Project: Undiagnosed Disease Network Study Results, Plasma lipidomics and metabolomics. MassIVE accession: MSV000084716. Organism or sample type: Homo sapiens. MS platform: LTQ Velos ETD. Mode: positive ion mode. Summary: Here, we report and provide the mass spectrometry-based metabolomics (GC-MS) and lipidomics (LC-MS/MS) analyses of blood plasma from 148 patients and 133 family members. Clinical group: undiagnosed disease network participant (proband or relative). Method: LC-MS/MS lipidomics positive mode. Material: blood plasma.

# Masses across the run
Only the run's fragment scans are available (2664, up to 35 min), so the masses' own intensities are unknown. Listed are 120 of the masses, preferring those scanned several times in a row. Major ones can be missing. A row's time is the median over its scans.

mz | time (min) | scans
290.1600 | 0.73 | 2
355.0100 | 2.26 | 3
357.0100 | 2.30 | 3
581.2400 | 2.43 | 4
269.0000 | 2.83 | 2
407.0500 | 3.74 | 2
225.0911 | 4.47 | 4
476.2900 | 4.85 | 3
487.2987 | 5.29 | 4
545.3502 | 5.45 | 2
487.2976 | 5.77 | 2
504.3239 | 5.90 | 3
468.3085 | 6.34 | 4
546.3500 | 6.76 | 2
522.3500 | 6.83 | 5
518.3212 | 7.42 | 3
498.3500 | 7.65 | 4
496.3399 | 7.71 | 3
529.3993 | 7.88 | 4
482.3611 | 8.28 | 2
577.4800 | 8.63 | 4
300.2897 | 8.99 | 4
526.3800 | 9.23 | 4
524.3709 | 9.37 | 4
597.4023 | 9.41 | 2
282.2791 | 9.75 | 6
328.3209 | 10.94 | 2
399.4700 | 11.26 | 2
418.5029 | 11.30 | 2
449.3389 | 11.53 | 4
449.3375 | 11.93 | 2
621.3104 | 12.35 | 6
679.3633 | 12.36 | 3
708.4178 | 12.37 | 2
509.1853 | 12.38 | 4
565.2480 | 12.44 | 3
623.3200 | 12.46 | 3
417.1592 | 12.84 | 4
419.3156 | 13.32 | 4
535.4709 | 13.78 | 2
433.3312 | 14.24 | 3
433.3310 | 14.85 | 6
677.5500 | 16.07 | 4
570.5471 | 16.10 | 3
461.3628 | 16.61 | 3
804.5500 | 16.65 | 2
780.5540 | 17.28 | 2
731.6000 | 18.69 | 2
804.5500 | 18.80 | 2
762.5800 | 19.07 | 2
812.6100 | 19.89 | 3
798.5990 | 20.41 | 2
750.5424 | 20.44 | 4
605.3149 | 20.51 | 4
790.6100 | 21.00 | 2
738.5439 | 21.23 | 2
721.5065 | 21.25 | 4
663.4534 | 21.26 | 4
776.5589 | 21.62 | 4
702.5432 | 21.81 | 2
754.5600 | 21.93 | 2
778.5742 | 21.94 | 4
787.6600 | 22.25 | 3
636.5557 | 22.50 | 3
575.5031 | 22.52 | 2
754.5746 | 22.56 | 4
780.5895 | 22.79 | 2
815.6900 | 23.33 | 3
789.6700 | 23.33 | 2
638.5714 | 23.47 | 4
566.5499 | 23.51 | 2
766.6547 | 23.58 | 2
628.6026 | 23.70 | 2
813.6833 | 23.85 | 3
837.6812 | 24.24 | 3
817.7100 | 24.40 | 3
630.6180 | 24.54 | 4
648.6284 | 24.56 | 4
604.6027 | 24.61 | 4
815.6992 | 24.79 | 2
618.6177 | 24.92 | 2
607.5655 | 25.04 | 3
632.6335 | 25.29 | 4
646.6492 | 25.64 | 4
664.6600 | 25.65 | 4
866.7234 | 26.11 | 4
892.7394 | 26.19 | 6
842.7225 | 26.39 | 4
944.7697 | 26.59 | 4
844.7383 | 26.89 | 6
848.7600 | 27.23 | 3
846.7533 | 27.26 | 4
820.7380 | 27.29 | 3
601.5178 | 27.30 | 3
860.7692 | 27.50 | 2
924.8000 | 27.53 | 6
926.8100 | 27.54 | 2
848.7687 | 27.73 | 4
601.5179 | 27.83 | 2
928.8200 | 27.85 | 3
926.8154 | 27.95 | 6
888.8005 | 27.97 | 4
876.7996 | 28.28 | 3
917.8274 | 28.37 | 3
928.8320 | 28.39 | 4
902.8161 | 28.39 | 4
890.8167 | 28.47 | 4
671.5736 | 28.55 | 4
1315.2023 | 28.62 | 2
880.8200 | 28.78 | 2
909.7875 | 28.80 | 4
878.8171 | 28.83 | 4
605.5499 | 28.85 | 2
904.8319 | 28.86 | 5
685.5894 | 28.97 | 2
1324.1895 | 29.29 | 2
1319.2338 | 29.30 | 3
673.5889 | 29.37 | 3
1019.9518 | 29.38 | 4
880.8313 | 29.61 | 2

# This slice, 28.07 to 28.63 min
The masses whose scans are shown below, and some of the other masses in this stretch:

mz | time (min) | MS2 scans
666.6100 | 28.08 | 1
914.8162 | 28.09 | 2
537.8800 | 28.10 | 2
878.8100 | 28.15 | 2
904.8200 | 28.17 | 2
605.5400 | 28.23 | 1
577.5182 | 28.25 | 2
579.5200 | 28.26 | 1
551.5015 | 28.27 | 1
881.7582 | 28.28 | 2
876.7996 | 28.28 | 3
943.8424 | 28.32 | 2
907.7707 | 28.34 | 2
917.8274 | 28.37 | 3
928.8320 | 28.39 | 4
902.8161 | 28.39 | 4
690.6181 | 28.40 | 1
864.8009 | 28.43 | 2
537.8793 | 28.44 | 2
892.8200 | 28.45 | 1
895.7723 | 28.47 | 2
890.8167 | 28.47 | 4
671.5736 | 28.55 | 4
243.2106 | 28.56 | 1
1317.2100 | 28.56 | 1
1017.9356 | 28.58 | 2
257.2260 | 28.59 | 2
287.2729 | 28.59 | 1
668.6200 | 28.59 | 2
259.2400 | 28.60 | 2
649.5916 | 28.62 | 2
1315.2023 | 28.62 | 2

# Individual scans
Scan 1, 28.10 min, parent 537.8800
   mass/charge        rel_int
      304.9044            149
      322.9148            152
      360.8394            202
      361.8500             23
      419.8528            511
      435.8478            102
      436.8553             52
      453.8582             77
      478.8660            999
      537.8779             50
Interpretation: Reads as inorganic or metal-containing ion.

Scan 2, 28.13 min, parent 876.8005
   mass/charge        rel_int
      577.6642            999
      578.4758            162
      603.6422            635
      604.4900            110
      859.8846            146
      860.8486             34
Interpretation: Likely formula C55H102O6 ([M+NH4]+, ion C55H106NO6+). Likely class: Glycerolipids. A better scan would help confirm this.
Annotated peaks: 577.6642 C41H85+ | 578.4758 C35H64NO5+ | 603.6422 C42H83O+

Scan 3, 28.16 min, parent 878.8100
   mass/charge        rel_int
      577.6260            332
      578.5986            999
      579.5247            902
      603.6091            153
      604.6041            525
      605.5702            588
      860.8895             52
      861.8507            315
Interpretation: Tentative composition C55H106NO6+. The selected precursor is its M+2 isotope peak.

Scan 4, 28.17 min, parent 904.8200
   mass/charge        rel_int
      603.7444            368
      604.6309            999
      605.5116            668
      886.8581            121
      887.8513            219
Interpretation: Tentative composition C57H108NO6+. The selected precursor is its M+2 isotope peak.

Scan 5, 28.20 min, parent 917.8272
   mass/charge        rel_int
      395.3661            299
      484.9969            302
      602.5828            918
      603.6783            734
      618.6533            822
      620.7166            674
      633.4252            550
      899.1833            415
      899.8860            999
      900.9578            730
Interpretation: Tentative composition C57H109N2O6+. This ion alone may not settle the call.

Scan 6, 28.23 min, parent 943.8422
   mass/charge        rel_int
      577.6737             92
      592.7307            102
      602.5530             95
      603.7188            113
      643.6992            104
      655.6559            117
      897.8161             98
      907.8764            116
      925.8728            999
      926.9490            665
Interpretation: Tentative composition C59H111N2O6+. This ion alone may not settle the call.

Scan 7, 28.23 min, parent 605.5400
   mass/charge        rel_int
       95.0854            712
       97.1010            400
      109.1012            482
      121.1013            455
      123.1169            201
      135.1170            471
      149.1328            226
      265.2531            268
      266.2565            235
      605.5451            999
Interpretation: Tentative composition C39H71O4+.

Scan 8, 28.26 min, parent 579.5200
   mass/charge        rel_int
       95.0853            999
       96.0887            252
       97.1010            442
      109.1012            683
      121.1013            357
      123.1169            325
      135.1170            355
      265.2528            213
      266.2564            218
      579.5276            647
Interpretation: Small ions: 135.1170 C10H15+, 123.1169 C9H15+, 121.1013 C9H13+, 109.1012 C8H13+, 97.1010 C7H13+, 95.0853 C7H11+.

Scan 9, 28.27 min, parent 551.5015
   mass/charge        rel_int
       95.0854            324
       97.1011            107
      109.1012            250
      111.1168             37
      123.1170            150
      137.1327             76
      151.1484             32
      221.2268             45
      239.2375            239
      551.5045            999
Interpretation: The ion is C35H67O4+. Likely class: Glycerolipids.
Annotated peaks: 95.0854 C7H11+ | 97.1011 C7H13+ | 109.1012 C8H13+ | 111.1168 C8H15+ | 123.1170 C9H15+ | 137.1327 C10H17+ | 151.1484 C11H19+ | 221.2268 C16H29+ | 239.2375 C16H31O+ | 551.5045 C35H67O4+ (precursor)

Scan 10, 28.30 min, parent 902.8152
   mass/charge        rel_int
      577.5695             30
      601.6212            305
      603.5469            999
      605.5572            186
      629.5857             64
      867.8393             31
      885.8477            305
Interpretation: Tentative composition C57H108NO6+.

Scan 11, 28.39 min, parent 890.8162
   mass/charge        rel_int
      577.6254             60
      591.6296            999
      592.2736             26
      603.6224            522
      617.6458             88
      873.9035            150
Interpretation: The ion is C56H108NO6+. Likely class: Glycerolipids. A better scan would help confirm this.

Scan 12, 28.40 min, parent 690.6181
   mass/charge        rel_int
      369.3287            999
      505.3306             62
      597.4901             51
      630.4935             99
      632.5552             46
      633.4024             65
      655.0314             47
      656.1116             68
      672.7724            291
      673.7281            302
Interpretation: Tentative composition C47H80NO2+. A better scan would help confirm this. Some main peaks are unassigned, so the spectrum may be mixed.

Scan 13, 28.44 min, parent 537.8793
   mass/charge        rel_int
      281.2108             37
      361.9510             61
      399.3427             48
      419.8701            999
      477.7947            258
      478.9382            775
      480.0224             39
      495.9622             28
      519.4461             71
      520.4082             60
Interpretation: Reads as inorganic or metal-containing ion. A better scan would help confirm this.

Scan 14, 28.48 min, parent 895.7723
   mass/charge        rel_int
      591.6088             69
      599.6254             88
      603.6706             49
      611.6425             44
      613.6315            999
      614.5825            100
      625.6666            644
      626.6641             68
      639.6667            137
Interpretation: The ion is C56H104NaO6+. A better scan would help confirm this.

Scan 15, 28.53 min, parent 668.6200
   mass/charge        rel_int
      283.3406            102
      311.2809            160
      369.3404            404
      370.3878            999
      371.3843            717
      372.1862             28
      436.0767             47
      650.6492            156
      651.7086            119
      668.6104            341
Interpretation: Tentative composition C41H82NO5+. A better scan would help confirm this.

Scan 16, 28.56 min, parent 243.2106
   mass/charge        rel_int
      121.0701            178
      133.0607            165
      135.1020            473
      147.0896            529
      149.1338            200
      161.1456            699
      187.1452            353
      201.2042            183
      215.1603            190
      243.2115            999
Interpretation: The ion is C18H27+. A better scan would help confirm this. Some main peaks are unassigned, so the spectrum may be mixed.

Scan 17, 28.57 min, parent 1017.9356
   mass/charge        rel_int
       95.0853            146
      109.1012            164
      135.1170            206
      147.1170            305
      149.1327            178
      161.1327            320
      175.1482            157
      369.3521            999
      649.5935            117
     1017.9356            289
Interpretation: Small ions: 161.1327 C12H17+, 149.1327 C11H17+, 147.1170 C11H15+, 135.1170 C10H15+, 109.1012 C8H13+, 95.0853 C7H11+.

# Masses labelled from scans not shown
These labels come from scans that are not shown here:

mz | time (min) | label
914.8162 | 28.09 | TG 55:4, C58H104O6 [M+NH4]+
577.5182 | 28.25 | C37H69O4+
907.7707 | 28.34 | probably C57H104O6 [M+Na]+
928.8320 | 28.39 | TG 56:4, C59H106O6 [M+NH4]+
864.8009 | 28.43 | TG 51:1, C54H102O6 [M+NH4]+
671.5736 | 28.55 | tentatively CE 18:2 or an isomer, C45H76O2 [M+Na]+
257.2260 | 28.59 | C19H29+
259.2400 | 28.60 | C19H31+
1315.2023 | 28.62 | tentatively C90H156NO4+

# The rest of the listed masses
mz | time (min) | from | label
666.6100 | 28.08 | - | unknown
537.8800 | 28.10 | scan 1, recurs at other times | probably an inorganic or metal-containing ion (perhaps background, or a peak's tail)
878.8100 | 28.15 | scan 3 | perhaps an isotope peak of C55H106NO6+
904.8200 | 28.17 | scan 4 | perhaps an isotope peak of C57H108NO6+
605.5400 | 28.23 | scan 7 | perhaps an isotope peak of C39H71O4+
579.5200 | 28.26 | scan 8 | unknown
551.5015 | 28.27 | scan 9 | C35H67O4+
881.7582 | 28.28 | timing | probably [M+Na]+ of the molecule that gives 876.7996 (C55H102O6)
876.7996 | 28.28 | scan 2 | probably C55H102O6 [M+NH4]+
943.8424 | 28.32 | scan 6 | tentatively C59H111N2O6+
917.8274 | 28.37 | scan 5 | tentatively C57H109N2O6+
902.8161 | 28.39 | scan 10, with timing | probably [M+NH4]+ of the molecule that gives 907.7707 (C57H104O6)
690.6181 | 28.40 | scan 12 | tentatively C47H80NO2+ (the spectrum may be mixed)
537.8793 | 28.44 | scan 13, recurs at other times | probably an inorganic or metal-containing ion (perhaps background, or a peak's tail)
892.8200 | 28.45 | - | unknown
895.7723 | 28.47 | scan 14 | probably C56H104NaO6+
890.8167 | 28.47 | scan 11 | probably C56H108NO6+
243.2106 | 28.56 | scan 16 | probably C18H27+ (the spectrum may be mixed)
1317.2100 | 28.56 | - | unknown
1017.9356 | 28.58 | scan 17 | unknown
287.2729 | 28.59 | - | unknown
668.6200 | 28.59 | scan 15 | tentatively C41H82NO5+
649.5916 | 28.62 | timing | probably [M+H]+ of the molecule that gives 671.5736 (tentatively CE 18:2 or an isomer)

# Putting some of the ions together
- At 28.28 min, 2 masses probably come from one molecule, C55H102O6: 876.7996 [M+NH4]+ and 881.7582 [M+Na]+.
- At 28.34 min, 2 masses probably come from one molecule, C57H104O6: 907.7707 [M+Na]+ and 902.8161 [M+NH4]+.
- At 28.55 min, 2 masses probably come from one molecule, tentatively CE 18:2 or an isomer (C45H76O2): 671.5736 [M+Na]+ and 649.5916 [M+H]+.